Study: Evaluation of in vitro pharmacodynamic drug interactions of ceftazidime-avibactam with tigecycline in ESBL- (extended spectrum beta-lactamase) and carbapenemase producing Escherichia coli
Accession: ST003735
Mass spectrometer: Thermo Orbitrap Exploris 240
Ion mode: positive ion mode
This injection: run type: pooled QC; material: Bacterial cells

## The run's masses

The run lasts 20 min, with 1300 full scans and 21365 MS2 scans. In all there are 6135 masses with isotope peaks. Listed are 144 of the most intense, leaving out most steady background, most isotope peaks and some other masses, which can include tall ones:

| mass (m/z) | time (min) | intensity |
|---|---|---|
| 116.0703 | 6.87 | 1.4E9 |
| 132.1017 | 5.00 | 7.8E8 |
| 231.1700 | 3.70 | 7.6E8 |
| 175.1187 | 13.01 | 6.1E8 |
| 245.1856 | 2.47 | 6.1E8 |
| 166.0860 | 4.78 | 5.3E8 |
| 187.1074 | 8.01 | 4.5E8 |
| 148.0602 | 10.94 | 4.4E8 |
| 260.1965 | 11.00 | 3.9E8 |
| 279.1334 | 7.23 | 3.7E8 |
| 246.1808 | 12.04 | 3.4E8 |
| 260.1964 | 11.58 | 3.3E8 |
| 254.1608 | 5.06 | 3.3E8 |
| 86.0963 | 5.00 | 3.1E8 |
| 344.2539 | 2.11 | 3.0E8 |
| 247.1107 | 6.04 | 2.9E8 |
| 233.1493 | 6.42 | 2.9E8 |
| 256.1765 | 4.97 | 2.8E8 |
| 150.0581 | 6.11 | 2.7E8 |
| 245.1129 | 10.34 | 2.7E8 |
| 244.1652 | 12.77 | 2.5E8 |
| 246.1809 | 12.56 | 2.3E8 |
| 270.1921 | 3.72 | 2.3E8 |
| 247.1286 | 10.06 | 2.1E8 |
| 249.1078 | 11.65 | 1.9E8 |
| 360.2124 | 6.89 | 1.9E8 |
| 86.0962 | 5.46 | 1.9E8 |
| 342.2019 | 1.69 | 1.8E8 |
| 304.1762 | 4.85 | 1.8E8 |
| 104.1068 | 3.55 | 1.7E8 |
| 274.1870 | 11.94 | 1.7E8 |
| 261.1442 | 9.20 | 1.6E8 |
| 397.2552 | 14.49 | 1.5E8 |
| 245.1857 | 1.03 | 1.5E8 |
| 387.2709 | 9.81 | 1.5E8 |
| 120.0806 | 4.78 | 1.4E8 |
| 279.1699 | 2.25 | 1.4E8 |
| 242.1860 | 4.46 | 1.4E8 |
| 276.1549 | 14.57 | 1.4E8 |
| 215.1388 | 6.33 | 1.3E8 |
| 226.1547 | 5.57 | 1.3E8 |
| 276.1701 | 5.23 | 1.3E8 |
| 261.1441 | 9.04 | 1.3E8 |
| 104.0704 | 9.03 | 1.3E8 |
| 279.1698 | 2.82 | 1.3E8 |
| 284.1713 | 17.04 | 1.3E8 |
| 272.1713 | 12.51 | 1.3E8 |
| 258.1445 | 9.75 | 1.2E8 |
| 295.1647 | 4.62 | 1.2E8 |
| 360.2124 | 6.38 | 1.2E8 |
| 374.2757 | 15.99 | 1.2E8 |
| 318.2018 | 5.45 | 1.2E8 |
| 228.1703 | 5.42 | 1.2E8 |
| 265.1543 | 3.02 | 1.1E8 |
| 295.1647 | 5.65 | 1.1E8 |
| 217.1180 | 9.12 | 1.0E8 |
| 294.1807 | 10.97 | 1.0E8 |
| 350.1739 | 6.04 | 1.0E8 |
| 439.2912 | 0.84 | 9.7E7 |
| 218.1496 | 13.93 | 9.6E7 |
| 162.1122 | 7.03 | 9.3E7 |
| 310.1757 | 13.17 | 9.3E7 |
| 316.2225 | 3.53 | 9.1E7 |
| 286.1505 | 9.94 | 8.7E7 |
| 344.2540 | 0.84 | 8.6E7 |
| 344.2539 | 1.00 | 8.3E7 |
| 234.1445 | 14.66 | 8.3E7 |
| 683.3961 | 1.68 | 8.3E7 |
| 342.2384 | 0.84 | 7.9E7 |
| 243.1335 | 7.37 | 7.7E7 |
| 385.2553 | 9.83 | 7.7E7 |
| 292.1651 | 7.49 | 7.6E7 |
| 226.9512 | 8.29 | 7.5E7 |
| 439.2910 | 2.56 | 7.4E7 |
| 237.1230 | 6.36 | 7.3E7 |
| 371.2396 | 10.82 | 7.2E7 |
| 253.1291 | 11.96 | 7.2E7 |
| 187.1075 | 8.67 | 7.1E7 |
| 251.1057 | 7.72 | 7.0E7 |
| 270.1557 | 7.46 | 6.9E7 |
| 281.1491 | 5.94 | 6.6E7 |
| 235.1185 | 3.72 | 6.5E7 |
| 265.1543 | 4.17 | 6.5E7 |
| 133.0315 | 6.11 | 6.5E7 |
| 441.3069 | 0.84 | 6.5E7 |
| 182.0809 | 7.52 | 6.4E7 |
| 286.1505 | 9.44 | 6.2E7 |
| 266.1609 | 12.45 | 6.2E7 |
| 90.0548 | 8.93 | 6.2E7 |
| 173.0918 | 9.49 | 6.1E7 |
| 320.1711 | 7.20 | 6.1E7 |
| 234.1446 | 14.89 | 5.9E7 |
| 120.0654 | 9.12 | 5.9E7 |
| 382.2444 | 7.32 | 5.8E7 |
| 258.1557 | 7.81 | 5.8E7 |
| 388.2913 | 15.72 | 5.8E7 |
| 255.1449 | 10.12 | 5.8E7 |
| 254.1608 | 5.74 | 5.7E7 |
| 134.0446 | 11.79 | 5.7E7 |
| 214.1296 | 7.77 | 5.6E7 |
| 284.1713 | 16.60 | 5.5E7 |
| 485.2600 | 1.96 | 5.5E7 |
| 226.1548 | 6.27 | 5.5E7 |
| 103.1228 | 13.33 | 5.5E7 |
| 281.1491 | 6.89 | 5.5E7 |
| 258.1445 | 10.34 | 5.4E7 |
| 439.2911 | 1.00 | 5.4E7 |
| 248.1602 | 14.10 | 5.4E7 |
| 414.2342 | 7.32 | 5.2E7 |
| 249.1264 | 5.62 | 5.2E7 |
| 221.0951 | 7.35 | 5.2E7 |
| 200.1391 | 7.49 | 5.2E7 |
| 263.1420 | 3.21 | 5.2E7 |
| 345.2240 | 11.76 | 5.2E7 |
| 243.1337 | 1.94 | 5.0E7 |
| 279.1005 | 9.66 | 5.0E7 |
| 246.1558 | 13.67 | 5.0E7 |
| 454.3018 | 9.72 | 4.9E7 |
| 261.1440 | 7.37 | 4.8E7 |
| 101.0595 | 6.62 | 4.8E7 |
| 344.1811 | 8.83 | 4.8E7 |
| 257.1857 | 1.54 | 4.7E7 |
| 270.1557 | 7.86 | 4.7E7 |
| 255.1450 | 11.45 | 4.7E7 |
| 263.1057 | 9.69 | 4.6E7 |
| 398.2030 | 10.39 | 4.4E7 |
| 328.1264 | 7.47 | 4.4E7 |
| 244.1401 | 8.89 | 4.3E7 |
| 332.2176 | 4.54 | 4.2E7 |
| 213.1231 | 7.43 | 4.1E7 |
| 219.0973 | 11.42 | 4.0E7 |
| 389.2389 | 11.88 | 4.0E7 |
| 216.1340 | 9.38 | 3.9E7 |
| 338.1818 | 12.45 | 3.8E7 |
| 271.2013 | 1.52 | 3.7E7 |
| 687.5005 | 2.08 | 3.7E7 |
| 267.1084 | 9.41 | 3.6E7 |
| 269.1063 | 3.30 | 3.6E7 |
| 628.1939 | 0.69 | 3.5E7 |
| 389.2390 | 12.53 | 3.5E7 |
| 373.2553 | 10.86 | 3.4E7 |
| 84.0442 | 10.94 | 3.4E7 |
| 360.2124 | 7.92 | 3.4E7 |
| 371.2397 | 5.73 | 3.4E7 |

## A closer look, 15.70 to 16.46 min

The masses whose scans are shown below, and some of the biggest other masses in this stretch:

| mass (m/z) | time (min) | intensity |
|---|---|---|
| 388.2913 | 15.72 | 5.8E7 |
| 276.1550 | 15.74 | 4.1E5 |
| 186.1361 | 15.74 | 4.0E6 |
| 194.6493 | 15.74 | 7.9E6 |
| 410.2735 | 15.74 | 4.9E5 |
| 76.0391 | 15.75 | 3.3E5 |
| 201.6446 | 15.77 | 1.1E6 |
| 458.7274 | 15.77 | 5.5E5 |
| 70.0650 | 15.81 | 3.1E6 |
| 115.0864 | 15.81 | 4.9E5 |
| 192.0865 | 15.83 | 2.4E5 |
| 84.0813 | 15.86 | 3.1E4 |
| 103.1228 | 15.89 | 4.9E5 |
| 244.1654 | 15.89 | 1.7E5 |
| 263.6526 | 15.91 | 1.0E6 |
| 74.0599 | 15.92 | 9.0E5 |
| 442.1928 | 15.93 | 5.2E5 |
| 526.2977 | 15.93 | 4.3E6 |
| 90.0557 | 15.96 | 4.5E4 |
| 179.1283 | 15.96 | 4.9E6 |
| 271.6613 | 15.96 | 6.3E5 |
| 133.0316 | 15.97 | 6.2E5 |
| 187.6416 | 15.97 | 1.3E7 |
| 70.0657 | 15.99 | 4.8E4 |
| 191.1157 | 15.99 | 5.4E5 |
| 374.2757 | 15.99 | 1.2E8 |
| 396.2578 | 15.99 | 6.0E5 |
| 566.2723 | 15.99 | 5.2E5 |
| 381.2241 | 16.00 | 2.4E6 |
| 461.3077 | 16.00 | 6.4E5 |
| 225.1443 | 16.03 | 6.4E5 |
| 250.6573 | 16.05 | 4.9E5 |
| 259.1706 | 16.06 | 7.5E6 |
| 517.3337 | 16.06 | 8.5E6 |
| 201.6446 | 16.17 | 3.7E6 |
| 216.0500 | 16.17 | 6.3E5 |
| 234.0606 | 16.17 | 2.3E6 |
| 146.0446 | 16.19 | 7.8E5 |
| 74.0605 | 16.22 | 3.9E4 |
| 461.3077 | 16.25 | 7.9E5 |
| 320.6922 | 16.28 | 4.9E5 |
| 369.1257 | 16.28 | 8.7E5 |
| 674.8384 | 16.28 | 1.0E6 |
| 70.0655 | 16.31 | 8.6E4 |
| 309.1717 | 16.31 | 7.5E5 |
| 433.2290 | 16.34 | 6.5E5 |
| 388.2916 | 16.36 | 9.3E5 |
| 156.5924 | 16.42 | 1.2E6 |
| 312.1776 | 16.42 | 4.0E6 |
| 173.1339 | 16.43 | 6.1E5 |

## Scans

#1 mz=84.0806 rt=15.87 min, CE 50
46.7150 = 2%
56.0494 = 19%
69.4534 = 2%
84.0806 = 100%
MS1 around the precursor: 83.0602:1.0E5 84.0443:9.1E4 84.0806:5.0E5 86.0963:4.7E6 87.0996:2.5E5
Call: Likely formula C5H9N ([M+H]+, ion C5H10N+). A better scan would help confirm this. Confidence 0.78.
Possible structures for C5H9N [M+H]+ (probability):
2-Methylbutyronitrile, CCC(C)C#N (0.29)
not listed (0.71)
Fragment ions:
56.0494 = C3H6N+ (loss of C2H4)
84.0806 = C5H10N+ (precursor)

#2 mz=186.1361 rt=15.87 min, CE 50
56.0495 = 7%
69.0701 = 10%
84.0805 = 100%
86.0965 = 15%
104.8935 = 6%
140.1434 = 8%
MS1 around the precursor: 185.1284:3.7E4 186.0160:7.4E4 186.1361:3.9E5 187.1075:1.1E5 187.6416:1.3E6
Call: Small ions: 140.1434 C9H18N+.

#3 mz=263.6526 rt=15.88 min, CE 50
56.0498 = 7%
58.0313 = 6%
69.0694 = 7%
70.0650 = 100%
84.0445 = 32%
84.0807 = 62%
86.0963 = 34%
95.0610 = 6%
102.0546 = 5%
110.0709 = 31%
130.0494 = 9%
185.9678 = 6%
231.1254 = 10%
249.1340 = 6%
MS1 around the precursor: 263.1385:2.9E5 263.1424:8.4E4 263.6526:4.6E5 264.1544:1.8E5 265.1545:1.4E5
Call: Small ions: 56.0498 C3H6N+.

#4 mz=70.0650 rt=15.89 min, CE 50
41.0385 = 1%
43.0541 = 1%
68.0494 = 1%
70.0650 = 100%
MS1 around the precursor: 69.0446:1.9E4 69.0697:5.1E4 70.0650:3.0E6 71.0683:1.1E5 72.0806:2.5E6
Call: The ion is C4H8N+. Confidence 0.99.
Fragment ions:
41.0385 = C3H5+ (loss of CH3N)
43.0541 = C3H7+ (loss of HCN)
70.0650 = C4H8N+ (precursor)

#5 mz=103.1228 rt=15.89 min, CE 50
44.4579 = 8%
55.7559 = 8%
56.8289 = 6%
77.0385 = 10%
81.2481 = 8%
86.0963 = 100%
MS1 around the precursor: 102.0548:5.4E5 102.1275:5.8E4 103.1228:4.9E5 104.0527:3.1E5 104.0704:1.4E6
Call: Likely Cadaverine, NCCCCCN (C5H14N2, [M+H]+). Confidence 0.86. Likely class: Organonitrogen compounds.
Possible structures for C5H14N2 [M+H]+ (probability):
Cadaverine, NCCCCCN (0.86)
not listed (0.14)
Fragment ions:
86.0963 = C5H12N+ (loss of NH3)

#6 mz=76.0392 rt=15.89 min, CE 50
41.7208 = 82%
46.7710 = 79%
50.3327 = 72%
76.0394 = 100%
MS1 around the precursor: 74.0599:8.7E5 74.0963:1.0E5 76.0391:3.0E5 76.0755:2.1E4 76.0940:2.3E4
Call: Best ion formula, uncertain: C2H6NO2+. A better scan would help confirm this. Some main peaks are unassigned, so the spectrum may be mixed.

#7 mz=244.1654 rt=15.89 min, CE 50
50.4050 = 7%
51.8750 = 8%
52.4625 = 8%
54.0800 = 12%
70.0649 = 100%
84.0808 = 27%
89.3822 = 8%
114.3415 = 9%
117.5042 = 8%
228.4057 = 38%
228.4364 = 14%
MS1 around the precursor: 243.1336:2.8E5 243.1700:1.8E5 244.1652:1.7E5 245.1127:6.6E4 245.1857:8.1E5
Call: Best ion formula, uncertain: C11H22N3O3+. Confidence 0.61.
Possible structures for C11H21N3O3 [M+H]+ (probability):
prolyllysine, NCCCCC(NC(=O)C1CCCN1)C(=O)O (0.40)
not listed (0.60)
Fragment ions:
70.0649 = C4H8N+
84.0808 = C5H10N+

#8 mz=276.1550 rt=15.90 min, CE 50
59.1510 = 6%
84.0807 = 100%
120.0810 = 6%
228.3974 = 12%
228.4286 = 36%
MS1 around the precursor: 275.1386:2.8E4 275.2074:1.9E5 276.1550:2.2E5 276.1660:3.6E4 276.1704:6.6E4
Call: Likely formula C11H21N3O5 ([M+H]+, ion C11H22N3O5+). Confidence 0.77.
Possible structures for C11H21N3O5 [M+H]+ (probability):
lysylglutamic acid, NCCCCC(N)C(=O)NC(CCC(=O)O)C(=O)O (0.15)
gamma-Glutamyllysine, NCCCCC(NC(=O)CCC(N)C(=O)O)C(=O)O (0.04)
not listed (0.81)
Fragment ions:
84.0807 = C5H10N+
120.0810 = C8H10N+

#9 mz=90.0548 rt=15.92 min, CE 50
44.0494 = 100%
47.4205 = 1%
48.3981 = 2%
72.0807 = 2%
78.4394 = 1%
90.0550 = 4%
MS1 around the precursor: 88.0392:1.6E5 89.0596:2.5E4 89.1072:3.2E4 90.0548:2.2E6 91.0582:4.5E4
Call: Tentatively Alanine, CC(N)C(=O)O (C3H7NO2, [M+H]+). Confidence 0.51.
Possible structures for C3H7NO2 [M+H]+ (probability):
Alanine, CC(N)C(=O)O (0.51)
Sarcosine, CNCC(=O)O (0.13)
not listed (0.36)
Fragment ions:
44.0494 = C2H6N+ (loss of CH2O2)
90.0550 = C3H8NO2+ (precursor)

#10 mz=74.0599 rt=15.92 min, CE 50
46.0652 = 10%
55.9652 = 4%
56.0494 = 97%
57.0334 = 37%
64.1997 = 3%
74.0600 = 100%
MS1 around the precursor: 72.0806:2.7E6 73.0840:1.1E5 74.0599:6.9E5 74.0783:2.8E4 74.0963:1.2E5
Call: The ion is C3H8NO+. May be an in-source fragment. Confidence 1.00.
Fragment ions:
46.0652 = C2H8N+ (loss of CO)
56.0494 = C3H6N+ (loss of H2O)
57.0334 = C3H5O+ (loss of NH3)
74.0600 = C3H8NO+ (precursor)

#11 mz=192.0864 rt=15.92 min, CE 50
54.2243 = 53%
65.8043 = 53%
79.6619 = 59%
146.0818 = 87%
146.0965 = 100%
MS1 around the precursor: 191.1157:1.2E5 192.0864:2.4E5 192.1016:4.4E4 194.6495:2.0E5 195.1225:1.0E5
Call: The ion is C7H14NO5+. A better scan would help confirm this. Some main peaks are unassigned, so the spectrum may be mixed.

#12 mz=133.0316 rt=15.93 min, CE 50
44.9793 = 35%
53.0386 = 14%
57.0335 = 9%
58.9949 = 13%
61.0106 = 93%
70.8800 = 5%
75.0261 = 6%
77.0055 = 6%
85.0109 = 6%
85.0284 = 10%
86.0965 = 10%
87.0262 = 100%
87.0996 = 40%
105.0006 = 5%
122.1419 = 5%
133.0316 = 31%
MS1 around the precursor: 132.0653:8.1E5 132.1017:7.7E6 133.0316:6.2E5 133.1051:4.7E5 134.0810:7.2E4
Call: Mass differences fit CH2O2 to 87.0262. Small ions: 85.0284 C4H5O2+, 57.0335 C3H5O+, 53.0386 C4H5+.

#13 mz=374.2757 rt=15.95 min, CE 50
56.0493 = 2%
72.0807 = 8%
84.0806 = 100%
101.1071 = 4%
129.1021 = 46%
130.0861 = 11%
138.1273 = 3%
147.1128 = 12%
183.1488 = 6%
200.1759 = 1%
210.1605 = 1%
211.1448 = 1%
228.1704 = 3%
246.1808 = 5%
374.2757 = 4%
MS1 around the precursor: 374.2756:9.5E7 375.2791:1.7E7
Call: Tentatively lysylvalyllysine, CC(C)C(NC(=O)C(N)CCCCN)C(=O)NC(CCCCN)C(=O)O or a related isomer (C17H35N5O4, [M+H]+). Confidence 0.52.
Fragment ions:
72.0807 = C4H10N+
84.0806 = C5H10N+
101.1071 = C5H13N2+
129.1021 = C6H13N2O+
130.0861 = C6H12NO2+
147.1128 = C6H15N2O2+
183.1488 = C10H19N2O+
246.1808 = C11H24N3O3+
374.2757 = C17H36N5O4+ (precursor)

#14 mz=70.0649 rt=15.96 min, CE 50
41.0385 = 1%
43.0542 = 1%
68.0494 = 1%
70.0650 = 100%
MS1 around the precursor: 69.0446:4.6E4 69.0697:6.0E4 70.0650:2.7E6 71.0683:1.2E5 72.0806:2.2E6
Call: The ion is C4H8N+. Confidence 0.99.
Fragment ions:
41.0385 = C3H5+ (loss of CH3N)
43.0542 = C3H7+ (loss of HCN)
70.0650 = C4H8N+ (precursor)

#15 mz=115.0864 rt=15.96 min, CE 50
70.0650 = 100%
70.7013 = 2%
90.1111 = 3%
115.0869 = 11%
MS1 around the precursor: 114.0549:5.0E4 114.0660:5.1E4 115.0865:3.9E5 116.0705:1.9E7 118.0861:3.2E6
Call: Likely formula C5H10N2O ([M+H]+, ion C5H11N2O+). Confidence 0.77.
Possible structures for C5H10N2O [M+H]+ (probability):
prolinamide, NC(=O)C1CCCN1 (0.11)
3-aminopiperidin-2-one, NC1CCCNC1=O (0.03)
not listed (0.86)
Fragment ions:
70.0650 = C4H8N+ (loss of CH3NO)
115.0869 = C5H11N2O+ (precursor)

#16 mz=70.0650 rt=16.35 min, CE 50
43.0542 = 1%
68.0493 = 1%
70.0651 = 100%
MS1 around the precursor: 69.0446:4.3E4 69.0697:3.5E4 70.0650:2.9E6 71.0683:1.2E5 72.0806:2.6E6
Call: The ion is C4H8N+.

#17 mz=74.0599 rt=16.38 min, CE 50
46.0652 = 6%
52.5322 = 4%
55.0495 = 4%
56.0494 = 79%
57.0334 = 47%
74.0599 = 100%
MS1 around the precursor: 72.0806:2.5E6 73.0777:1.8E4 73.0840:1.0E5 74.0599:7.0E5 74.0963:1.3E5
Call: Likely formula C3H7NO ([M+H]+, ion C3H8NO+). Confidence 0.89.
Possible structures for C3H7NO [M+H]+ (probability):
Aminoacetone, CC(=O)CN (0.39)
Propanamide, CCC(N)=O (0.09)
2-aminoprop-2-en-1-ol, C=C(N)CO (0.03)
not listed (0.49)
Fragment ions:
46.0652 = C2H8N+ (loss of CO)
56.0494 = C3H6N+ (loss of H2O)
57.0334 = C3H5O+ (loss of NH3)
74.0599 = C3H8NO+ (precursor)

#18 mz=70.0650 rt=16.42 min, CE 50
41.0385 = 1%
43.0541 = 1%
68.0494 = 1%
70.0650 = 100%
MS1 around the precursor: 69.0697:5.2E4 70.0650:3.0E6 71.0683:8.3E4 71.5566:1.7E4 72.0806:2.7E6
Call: The ion is C4H8N+. Confidence 0.99.
Fragment ions:
41.0385 = C3H5+ (loss of CH3N)
43.0541 = C3H7+ (loss of HCN)
70.0650 = C4H8N+ (precursor)

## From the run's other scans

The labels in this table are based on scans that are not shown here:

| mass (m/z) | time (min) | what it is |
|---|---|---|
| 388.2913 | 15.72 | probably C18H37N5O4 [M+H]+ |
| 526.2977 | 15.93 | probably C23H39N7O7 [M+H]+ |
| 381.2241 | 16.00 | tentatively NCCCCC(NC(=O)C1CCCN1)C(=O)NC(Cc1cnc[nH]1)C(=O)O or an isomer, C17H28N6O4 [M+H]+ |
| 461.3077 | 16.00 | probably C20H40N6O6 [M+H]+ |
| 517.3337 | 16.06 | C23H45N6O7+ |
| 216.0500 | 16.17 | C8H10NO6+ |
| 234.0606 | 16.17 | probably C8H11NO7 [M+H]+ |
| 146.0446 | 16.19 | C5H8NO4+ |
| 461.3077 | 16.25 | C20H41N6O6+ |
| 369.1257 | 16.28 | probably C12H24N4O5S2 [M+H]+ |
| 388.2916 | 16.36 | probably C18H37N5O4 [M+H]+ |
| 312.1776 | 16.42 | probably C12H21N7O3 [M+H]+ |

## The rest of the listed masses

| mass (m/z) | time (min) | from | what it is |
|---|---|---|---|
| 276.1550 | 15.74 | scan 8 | probably C11H21N3O5 [M+H]+ |
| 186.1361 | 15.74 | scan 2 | no label |
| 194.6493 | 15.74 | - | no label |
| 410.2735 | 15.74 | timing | probably [M+Na]+ of the molecule that gives 388.2913 (C18H37N5O4) |
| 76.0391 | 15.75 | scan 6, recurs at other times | tentatively C2H6NO2+ (the spectrum may be mixed) (perhaps background, or a peak's tail) |
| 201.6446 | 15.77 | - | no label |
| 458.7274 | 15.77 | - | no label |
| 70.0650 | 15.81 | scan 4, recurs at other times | C4H8N+ (perhaps background, or a peak's tail) |
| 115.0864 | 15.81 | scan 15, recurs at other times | probably C5H10N2O [M+H]+ (perhaps background, or a peak's tail) |
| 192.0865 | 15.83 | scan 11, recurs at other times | probably C7H14NO5+ (the spectrum may be mixed) (perhaps background, or a peak's tail) |
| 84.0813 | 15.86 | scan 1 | probably C5H9N [M+H]+ |
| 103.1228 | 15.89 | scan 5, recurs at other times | likely Cadaverine, C5H14N2 [M+H]+ (perhaps background, or a peak's tail) |
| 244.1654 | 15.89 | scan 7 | tentatively C11H22N3O3+ |
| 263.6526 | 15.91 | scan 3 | no label |
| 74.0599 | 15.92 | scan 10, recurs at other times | C3H8NO+ (perhaps background, or a peak's tail) |
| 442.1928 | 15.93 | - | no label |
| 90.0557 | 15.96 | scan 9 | tentatively Alanine, C3H7NO2 [M+H]+ |
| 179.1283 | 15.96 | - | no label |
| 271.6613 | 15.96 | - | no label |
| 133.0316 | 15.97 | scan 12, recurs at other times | no label (perhaps background, or a peak's tail) |
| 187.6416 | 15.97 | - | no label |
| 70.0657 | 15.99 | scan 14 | C4H8N+ |
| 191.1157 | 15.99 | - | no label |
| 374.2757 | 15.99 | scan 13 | tentatively lysylvalyllysine or an isomer, C17H35N5O4 [M+H]+ |
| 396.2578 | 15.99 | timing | probably [M+Na]+ of the molecule that gives 374.2757 (tentatively lysylvalyllysine or an isomer) |
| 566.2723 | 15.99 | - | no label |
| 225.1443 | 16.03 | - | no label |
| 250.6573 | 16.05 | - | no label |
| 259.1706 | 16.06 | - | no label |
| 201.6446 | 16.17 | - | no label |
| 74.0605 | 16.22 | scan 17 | probably C3H7NO [M+H]+ |
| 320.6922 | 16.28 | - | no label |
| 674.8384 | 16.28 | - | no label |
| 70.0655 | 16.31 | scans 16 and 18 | probably C4H8N+ |
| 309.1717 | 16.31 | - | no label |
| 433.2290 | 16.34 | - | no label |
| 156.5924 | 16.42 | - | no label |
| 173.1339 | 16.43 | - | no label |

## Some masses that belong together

- At 15.72 min, 2 masses probably come from one molecule, C18H37N5O4: 388.2913 [M+H]+ and 410.2735 [M+Na]+.
- At 15.99 min, 2 masses probably come from one molecule, tentatively lysylvalyllysine or an isomer (C17H35N5O4): 374.2757 [M+H]+ and 396.2578 [M+Na]+.